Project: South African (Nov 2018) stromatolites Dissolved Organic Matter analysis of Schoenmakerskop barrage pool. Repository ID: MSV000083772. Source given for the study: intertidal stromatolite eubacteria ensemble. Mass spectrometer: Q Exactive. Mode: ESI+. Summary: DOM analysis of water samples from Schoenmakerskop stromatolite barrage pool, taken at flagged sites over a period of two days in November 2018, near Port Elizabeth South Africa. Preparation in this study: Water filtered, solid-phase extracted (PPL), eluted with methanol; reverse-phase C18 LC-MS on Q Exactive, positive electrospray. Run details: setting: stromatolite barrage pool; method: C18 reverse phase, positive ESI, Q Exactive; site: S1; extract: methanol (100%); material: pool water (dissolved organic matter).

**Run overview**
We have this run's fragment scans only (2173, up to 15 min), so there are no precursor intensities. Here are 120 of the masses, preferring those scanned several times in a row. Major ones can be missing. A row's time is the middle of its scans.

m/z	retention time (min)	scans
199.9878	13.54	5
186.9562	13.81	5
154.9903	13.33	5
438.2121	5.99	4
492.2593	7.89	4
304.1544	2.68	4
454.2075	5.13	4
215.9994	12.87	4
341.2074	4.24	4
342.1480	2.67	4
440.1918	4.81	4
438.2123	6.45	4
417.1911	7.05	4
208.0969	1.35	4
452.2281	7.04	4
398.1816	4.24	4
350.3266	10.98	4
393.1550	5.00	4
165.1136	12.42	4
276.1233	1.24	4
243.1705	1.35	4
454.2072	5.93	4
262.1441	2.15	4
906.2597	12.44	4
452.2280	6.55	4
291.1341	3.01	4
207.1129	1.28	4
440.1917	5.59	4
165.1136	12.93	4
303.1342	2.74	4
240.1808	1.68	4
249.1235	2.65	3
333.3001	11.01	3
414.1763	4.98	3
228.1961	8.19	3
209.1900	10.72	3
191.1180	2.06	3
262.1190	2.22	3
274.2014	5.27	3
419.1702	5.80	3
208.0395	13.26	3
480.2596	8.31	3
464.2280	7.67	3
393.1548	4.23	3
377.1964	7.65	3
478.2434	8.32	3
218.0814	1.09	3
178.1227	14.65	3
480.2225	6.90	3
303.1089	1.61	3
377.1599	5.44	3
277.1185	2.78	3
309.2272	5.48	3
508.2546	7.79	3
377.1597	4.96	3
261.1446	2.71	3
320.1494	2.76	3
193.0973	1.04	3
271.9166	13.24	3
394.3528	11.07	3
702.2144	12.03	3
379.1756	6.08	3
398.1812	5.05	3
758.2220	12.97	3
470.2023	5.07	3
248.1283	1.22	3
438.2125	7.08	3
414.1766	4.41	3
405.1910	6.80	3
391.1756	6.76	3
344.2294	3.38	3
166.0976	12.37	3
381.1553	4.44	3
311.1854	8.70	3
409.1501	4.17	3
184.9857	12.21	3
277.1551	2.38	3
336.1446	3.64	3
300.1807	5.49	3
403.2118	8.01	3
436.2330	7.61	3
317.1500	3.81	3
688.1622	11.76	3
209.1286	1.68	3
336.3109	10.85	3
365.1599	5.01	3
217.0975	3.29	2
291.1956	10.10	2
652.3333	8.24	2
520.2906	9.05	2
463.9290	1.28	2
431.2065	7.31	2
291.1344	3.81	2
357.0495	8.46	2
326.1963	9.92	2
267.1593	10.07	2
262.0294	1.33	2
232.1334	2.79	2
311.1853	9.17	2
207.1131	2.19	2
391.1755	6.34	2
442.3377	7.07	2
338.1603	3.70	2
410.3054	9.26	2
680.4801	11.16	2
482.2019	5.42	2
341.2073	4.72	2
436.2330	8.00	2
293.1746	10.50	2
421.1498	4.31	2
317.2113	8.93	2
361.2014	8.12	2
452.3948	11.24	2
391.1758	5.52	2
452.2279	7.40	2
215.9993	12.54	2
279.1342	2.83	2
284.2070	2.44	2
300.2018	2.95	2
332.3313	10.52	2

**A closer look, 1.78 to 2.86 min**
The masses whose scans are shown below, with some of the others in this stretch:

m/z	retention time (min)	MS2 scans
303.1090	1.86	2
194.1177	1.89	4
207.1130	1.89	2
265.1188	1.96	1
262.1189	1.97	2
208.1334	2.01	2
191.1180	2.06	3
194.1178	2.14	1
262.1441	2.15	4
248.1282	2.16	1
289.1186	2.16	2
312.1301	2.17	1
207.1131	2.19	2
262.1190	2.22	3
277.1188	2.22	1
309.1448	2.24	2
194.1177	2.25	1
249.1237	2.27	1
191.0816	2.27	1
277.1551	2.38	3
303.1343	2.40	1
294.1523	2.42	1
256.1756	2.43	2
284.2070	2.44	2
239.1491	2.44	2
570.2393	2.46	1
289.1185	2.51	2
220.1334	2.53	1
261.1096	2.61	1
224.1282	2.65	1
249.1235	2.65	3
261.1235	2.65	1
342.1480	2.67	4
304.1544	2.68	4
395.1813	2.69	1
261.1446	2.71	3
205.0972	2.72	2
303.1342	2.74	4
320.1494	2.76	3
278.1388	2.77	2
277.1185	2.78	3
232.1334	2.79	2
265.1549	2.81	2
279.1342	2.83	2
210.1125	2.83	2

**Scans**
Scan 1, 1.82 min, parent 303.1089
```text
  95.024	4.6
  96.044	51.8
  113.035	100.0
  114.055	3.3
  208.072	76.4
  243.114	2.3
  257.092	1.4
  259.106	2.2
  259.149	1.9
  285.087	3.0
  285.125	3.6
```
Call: Best formula C14H14N4O4 as [M+H]+; not identified further.
Peaks:
- 95.024 = C4H3N2O+
- 96.044 = C5H6NO+
- 113.035 = C4H5N2O2+
- 208.072 = C9H10N3O3+ (loss of C5H5NO)

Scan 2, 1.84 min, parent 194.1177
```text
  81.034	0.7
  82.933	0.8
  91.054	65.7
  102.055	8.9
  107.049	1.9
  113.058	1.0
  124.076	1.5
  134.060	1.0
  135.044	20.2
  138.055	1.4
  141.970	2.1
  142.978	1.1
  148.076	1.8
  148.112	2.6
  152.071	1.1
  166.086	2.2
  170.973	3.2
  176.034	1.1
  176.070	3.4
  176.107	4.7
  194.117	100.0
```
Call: The ion is C11H16NO2+.
Peaks:
- 91.054 = C7H7+
- 102.055 = C4H8NO2+ (loss of C7H8)
- 135.044 = C8H7O2+ (loss of C3H9N)
- 176.107 = C11H14NO+ (loss of H2O)
- 194.117 = precursor

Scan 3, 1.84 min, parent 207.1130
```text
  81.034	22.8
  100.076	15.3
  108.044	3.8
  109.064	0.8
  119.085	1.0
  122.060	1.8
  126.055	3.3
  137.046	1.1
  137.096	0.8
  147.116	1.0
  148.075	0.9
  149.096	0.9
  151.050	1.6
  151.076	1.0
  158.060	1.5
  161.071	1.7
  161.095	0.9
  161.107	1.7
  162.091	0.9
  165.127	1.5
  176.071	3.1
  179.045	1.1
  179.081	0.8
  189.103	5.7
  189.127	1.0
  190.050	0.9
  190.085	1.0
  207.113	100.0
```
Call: The ion is C11H15N2O2+.
Peaks:
- 81.034 = C5H5O+
- 100.076 = C5H10NO+
- 108.044 = C6H6NO+ (loss of C5H9NO)
- 119.085 = C9H11+ (loss of C2H4N2O2)
- 122.060 = C7H8NO+ (loss of C4H7NO)
- 126.055 = C6H8NO2+ (loss of C5H7N)
- 151.050 = C7H7N2O2+ (loss of C4H8)
- 151.076 = C9H11O2+ (loss of C2H4N2)
- 158.060 = C10H8NO+
- 161.071 = C9H9N2O+ (loss of C2H6O)
- 161.107 = C10H13N2+ (loss of CH2O2)
- 176.071 = C10H10NO2+ (loss of CH5N)
- 189.103 = C11H13N2O+ (loss of H2O)
- 190.085 = C11H12NO2+ (loss of NH3)
- 207.113 = precursor

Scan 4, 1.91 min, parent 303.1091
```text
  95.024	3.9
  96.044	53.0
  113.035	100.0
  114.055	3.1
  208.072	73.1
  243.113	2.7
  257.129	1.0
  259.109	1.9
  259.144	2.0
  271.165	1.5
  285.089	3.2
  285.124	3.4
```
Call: C14H15N4O4+ fits the precursor's mass; [M+H]+ of C14H14N4O4. Structure not assigned.
Peaks:
- 96.044 = C5H6NO+
- 113.035 = C4H5N2O2+
- 208.072 = C9H10N3O3+ (loss of C5H5NO)

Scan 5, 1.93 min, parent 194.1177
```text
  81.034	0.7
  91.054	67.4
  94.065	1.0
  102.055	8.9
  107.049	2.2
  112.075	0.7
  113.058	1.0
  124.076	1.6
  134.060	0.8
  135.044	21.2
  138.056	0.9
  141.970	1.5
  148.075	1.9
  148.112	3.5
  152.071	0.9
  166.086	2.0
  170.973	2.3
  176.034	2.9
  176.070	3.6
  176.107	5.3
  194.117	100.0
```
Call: The ion is C11H16NO2+.
Peaks:
- 91.054 = C7H7+
- 102.055 = C4H8NO2+ (loss of C7H8)
- 135.044 = C8H7O2+ (loss of C3H9N)
- 148.112 = C10H14N+ (loss of CH2O2)
- 176.107 = C11H14NO+ (loss of H2O)
- 194.117 = precursor

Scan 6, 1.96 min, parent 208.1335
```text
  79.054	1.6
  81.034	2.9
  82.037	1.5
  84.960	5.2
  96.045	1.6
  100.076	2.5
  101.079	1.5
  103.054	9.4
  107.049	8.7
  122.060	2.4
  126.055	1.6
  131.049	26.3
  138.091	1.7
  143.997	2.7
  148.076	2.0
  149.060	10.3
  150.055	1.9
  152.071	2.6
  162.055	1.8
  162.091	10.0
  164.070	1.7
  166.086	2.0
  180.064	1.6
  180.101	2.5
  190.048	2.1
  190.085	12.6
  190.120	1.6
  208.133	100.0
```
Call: The ion is C12H18NO2+.
Peaks:
- 79.054 = C6H7+
- 81.034 = C5H5O+
- 96.045 = C5H6NO+
- 100.076 = C5H10NO+
- 103.054 = C8H7+
- 107.049 = C7H7O+
- 122.060 = C7H8NO+ (loss of C5H10O)
- 126.055 = C6H8NO2+ (loss of C6H10)
- 131.049 = C9H7O+
- 138.091 = C8H12NO+ (loss of C4H6O)
- 148.076 = C9H10NO+ (loss of C3H8O)
- 149.060 = C9H9O2+ (loss of C3H9N)
- 150.055 = C8H8NO2+ (loss of C4H10)
- 152.071 = C8H10NO2+ (loss of C4H8)
- 162.091 = C10H12NO+ (loss of C2H6O)
- 164.070 = C9H10NO2+ (loss of C3H8)
- 166.086 = C9H12NO2+ (loss of C3H6)
- 180.101 = C10H14NO2+ (loss of C2H4)
- 208.133 = precursor

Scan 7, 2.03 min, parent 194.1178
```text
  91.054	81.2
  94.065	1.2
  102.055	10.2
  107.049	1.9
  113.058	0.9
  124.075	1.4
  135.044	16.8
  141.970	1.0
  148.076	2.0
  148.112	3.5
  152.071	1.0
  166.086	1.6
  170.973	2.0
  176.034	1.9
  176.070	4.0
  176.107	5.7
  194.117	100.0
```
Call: The ion is C11H16NO2+.
Peaks:
- 91.054 = C7H7+
- 102.055 = C4H8NO2+ (loss of C7H8)
- 135.044 = C8H7O2+ (loss of C3H9N)
- 148.112 = C10H14N+ (loss of CH2O2)
- 176.107 = C11H14NO+ (loss of H2O)
- 194.117 = precursor

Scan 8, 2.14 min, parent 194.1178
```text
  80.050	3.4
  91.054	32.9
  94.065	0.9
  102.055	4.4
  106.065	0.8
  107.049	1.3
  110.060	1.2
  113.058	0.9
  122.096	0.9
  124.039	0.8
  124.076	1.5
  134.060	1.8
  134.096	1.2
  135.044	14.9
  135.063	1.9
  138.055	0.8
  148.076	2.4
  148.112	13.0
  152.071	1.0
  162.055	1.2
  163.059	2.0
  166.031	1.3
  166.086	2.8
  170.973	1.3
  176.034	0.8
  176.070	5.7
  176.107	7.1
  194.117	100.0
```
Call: Likely formula C11H15NO2 ([M+H]+, ion C11H16NO2+).
Peaks:
- 80.050 = C5H6N+
- 91.054 = C7H7+
- 102.055 = C4H8NO2+ (loss of C7H8)
- 107.049 = C7H7O+ (loss of C4H9NO)
- 124.076 = C7H10NO+ (loss of C4H6O)
- 134.060 = C8H8NO+ (loss of C3H8O)
- 135.044 = C8H7O2+ (loss of C3H9N)
- 148.076 = C9H10NO+ (loss of C2H6O)
- 148.112 = C10H14N+ (loss of CH2O2)
- 166.086 = C9H12NO2+ (loss of C2H4)
- 176.107 = C11H14NO+ (loss of H2O)
- 194.117 = precursor

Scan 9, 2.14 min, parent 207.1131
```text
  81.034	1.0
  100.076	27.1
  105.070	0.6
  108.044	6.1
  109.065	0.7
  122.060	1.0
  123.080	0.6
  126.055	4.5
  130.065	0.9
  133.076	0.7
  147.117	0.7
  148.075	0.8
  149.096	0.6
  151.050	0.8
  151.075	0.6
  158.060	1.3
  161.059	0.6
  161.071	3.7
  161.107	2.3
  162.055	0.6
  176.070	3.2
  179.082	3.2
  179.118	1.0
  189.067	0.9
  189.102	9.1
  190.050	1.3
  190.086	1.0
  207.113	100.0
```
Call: The ion is C11H15N2O2+.
Peaks:
- 100.076 = C5H10NO+
- 108.044 = C6H6NO+ (loss of C5H9NO)
- 126.055 = C6H8NO2+ (loss of C5H7N)
- 158.060 = C10H8NO+
- 161.071 = C9H9N2O+ (loss of C2H6O)
- 161.107 = C10H13N2+ (loss of CH2O2)
- 176.070 = C10H10NO2+ (loss of CH5N)
- 179.082 = C9H11N2O2+ (loss of C2H4)
- 189.102 = C11H13N2O+ (loss of H2O)
- 207.113 = precursor

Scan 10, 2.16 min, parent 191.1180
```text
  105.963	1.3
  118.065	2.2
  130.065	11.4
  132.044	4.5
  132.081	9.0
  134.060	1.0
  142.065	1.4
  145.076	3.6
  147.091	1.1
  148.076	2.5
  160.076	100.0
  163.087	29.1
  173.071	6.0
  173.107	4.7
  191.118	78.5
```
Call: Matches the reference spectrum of alline. Formula C11H14N2O, ion [M+H]+, structure CN1CCC2(O)c3ccccc3NC12.
Peaks:
- 118.065 = C8H8N+ (loss of C3H7NO)
- 130.065 = C9H8N+ (loss of C2H7NO)
- 132.044 = C8H6NO+ (loss of C3H9N)
- 132.081 = C9H10N+ (loss of C2H5NO)
- 134.060 = C8H8NO+ (loss of C3H7N)
- 142.065 = C10H8N+
- 148.076 = C9H10NO+ (loss of C2H5N)
- 160.076 = C10H10NO+ (loss of CH5N)
- 173.107 = C11H13N2+ (loss of H2O)
- 191.118 = precursor

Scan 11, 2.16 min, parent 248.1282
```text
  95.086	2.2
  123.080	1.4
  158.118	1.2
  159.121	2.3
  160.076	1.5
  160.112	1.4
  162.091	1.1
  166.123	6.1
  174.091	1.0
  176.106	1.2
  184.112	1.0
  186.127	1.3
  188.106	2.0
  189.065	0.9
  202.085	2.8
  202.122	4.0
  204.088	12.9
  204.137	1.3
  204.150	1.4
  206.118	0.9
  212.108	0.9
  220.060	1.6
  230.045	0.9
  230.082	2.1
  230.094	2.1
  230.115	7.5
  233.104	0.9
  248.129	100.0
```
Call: Tentative composition C14H18NO3+.

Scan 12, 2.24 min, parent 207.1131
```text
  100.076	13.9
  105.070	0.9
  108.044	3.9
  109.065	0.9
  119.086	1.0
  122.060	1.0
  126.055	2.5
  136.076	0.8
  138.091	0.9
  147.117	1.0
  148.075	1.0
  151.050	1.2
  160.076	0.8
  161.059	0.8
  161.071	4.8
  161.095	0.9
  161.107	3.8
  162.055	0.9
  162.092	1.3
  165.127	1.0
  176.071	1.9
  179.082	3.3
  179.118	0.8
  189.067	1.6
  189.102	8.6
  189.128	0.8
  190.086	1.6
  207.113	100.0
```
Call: The ion is C11H15N2O2+.
Peaks:
- 100.076 = C5H10NO+
- 105.070 = C8H9+
- 108.044 = C6H6NO+ (loss of C5H9NO)
- 109.065 = C7H9O+ (loss of C4H6N2O)
- 119.086 = C9H11+ (loss of C2H4N2O2)
- 122.060 = C7H8NO+ (loss of C4H7NO)
- 126.055 = C6H8NO2+ (loss of C5H7N)
- 136.076 = C8H10NO+ (loss of C3H5NO)
- 138.091 = C8H12NO+ (loss of C3H3NO)
- 148.075 = C9H10NO+ (loss of C2H5NO)
- 151.050 = C7H7N2O2+ (loss of C4H8)
- 160.076 = C10H10NO+ (loss of CH5NO)
- 161.059 = C10H9O2+ (loss of CH6N2)
- 161.071 = C9H9N2O+ (loss of C2H6O)
- 161.107 = C10H13N2+ (loss of CH2O2)
- 162.055 = C9H8NO2+ (loss of C2H7N)
- 162.092 = C10H12NO+ (loss of CH3NO)
- 176.071 = C10H10NO2+ (loss of CH5N)
- 179.082 = C9H11N2O2+ (loss of C2H4)
- 179.118 = C10H15N2O+ (loss of CO)
- 189.102 = C11H13N2O+ (loss of H2O)
- 190.086 = C11H12NO2+ (loss of NH3)
- 207.113 = precursor

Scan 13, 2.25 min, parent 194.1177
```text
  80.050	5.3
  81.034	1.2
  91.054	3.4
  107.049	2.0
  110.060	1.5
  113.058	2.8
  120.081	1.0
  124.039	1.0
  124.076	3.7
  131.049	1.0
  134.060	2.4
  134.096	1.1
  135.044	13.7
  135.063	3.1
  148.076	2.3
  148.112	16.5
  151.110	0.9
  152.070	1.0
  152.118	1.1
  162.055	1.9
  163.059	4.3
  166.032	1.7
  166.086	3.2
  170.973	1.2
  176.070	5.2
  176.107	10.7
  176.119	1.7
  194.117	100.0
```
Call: Likely formula C11H15NO2 ([M+H]+, ion C11H16NO2+).
Peaks:
- 80.050 = C5H6N+
- 81.034 = C5H5O+
- 91.054 = C7H7+
- 107.049 = C7H7O+ (loss of C4H9NO)
- 110.060 = C6H8NO+ (loss of C5H8O)
- 120.081 = C8H10N+ (loss of C3H6O2)
- 124.039 = C6H6NO2+ (loss of C5H10)
- 124.076 = C7H10NO+ (loss of C4H6O)
- 131.049 = C9H7O+
- 134.060 = C8H8NO+ (loss of C3H8O)
- 134.096 = C9H12N+ (loss of C2H4O2)
- 135.044 = C8H7O2+ (loss of C3H9N)
- 148.076 = C9H10NO+ (loss of C2H6O)
- 148.112 = C10H14N+ (loss of CH2O2)
- 152.070 = C8H10NO2+ (loss of C3H6)
- 166.086 = C9H12NO2+ (loss of C2H4)
- 176.107 = C11H14NO+ (loss of H2O)
- 194.117 = precursor

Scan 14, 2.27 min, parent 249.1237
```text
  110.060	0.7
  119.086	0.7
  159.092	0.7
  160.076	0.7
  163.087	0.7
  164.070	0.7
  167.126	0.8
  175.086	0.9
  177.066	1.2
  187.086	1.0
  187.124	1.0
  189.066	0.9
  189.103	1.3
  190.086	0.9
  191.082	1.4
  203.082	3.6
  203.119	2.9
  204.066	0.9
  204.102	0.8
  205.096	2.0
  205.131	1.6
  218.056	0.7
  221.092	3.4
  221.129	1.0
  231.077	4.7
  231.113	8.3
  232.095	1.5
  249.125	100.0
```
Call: The ion is C13H17N2O3+.
Peaks:
- 110.060 = C6H8NO+
- 119.086 = C9H11+
- 159.092 = C10H11N2+ (loss of C3H6O3)
- 160.076 = C10H10NO+ (loss of C3H7NO2)
- 163.087 = C9H11N2O+ (loss of C4H6O2)
- 164.070 = C9H10NO2+ (loss of C4H7NO)
- 175.086 = C10H11N2O+ (loss of C3H6O2)
- 177.066 = C9H9N2O2+ (loss of C4H8O)
- 187.086 = C11H11N2O+ (loss of C2H6O2)
- 187.124 = C12H15N2+ (loss of CH2O3)
- 189.066 = C10H9N2O2+ (loss of C3H8O)
- 189.103 = C11H13N2O+ (loss of C2H4O2)
- 190.086 = C11H12NO2+ (loss of C2H5NO)
- 191.082 = C10H11N2O2+ (loss of C3H6O)
- 203.082 = C11H11N2O2+ (loss of C2H6O)
- 203.119 = C12H15N2O+ (loss of CH2O2)
- 204.066 = C11H10NO3+ (loss of C2H7N)
- 204.102 = C12H14NO2+ (loss of CH3NO)
- 205.096 = C11H13N2O2+ (loss of C2H4O)
- 221.092 = C11H13N2O3+ (loss of C2H4)
- 221.129 = C12H17N2O2+ (loss of CO)
- 231.113 = C13H15N2O2+ (loss of H2O)
- 249.125 = precursor

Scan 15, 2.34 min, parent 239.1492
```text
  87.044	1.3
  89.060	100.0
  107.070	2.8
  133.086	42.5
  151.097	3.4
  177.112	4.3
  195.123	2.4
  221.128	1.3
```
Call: The ion is C10H23O6+. Possibly formed in the source.
Peaks:
- 89.060 = C4H9O2+
- 133.086 = C6H13O3+
- 177.112 = C8H17O4+ (loss of C2H6O2)

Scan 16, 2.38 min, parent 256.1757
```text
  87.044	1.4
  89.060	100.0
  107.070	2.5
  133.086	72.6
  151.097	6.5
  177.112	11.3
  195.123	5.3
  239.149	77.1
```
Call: Best structure, with high confidence: pentaethylene glycol, OCCOCCOCCOCCOCCO (C10H22O6, [M+NH4]+).
Chance of each structure for C10H22O6 [M+NH4]+:
- pentaethylene glycol, OCCOCCOCCOCCOCCO: 0.91
- none of these: 0.09
Peaks:
- 89.060 = C4H9O2+ (piece *CCOCCO)
- 133.086 = C6H13O3+ (piece *CCOCCOCCO)
- 151.097 = C6H15O4+ (piece *OCCOCCOCCO)
- 177.112 = C8H17O4+ (piece *CCOCCOCCOCCO)
- 195.123 = C8H19O5+ (piece *OCCOCCOCCOCCO)
- 239.149 = C10H23O6+ (loss of NH3)

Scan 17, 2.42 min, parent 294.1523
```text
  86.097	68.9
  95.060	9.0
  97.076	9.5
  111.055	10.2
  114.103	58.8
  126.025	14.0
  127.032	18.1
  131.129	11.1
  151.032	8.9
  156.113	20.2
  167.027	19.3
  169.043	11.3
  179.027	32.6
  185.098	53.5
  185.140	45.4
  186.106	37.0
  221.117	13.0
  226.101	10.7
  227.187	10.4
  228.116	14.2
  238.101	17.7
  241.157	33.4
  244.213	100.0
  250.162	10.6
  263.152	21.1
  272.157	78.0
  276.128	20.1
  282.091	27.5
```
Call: Precursor loses CO2 to 250.162. Fragments with one fitting formula: 156.113 C7H14N3O+, 131.129 C5H15N4+, 114.103 C5H12N3+, 111.055 C5H7N2O+, 97.076 C5H9N2+, 95.060 C5H7N2+, 86.097 C5H12N+.

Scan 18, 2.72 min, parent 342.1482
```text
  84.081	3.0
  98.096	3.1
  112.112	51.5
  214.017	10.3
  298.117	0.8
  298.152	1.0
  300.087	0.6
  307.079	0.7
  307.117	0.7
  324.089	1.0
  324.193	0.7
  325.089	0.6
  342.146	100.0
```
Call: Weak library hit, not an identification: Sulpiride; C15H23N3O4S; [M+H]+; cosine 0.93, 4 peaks. Ranked ion formulas (unconfirmed): C15H24N3O4S+, score 0.65. If right, neutral C15H23N3O4S, [M+H]+. Assuming C15H24N3O4S+: fragments: 214.017 C8H8NO4S+, 112.112 C7H14N+, 98.096 C6H12N+, 84.081 C5H10N+.

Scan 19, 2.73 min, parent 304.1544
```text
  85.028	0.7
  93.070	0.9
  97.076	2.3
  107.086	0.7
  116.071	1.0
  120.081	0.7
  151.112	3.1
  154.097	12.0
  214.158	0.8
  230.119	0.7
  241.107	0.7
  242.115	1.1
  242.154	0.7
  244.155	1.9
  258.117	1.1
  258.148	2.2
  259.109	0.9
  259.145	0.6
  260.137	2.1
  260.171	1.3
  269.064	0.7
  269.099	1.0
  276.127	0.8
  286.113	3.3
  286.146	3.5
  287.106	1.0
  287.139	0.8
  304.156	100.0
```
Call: Precursor loses CH2O2 to 258.148. Fragments with one fitting formula: 154.097 C7H12N3O+, 151.112 C10H15O+, 120.081 C8H10N+, 116.071 C5H10NO2+, 107.086 C8H11+, 97.076 C5H9N2+, 93.070 C7H9+, 85.028 C4H5O2+.

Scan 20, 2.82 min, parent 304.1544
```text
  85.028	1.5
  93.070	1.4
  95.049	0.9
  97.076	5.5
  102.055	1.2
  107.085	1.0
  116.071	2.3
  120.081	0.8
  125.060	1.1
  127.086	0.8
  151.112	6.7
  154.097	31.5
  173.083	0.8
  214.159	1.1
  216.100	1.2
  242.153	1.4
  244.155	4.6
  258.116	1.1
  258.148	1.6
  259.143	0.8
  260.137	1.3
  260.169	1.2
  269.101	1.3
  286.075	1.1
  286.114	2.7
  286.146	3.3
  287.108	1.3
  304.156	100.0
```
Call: Fragments with one fitting formula: 154.097 C7H12N3O+, 151.112 C10H15O+, 116.071 C5H10NO2+, 97.076 C5H9N2+.

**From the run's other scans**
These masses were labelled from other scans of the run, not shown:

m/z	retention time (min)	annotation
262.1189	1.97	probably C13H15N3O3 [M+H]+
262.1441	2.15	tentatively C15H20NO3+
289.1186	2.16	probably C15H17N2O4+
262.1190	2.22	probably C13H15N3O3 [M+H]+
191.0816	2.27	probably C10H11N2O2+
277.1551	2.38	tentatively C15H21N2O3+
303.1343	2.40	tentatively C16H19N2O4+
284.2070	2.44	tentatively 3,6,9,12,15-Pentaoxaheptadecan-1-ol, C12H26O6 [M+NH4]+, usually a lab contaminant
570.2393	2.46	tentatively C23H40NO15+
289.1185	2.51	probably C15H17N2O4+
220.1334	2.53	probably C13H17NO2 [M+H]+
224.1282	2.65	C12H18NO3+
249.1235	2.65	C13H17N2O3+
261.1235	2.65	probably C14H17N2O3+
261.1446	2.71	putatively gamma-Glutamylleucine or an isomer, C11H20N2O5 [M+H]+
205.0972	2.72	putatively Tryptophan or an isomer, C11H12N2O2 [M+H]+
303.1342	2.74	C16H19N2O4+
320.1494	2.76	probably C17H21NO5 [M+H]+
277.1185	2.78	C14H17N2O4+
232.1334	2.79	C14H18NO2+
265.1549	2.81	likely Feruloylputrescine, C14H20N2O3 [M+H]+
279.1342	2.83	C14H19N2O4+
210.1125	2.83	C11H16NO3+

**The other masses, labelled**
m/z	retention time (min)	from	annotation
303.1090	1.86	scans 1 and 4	probably C14H14N4O4 [M+H]+
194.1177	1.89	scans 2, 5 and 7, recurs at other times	C11H16NO2+ (perhaps background, or a peak's tail)
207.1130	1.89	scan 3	C11H15N2O2+
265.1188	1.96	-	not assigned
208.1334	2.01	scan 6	C12H18NO2+
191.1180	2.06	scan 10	putatively alline, C11H14N2O [M+H]+
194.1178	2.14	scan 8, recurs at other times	probably C11H15NO2 [M+H]+ (perhaps background, or a peak's tail)
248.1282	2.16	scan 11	tentatively C14H18NO3+
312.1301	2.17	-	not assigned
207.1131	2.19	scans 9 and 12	C11H15N2O2+
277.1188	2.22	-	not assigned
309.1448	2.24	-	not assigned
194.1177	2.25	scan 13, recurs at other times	probably C11H15NO2 [M+H]+ (perhaps background, or a peak's tail)
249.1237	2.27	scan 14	C13H17N2O3+
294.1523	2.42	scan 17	not assigned
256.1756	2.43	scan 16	pentaethylene glycol, C10H22O6 [M+NH4]+, usually a lab contaminant
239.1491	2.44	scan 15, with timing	probably [M+H]+ of the molecule that gives 256.1756 (pentaethylene glycol), usually a lab contaminant
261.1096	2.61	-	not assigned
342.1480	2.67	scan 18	not assigned
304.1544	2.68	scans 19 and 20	not assigned
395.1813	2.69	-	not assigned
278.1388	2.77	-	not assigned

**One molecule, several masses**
- At 2.43 min, 2 masses probably come from one molecule, pentaethylene glycol (C10H22O6), usually a lab contaminant: 256.1756 [M+NH4]+ and 239.1491 [M+H]+.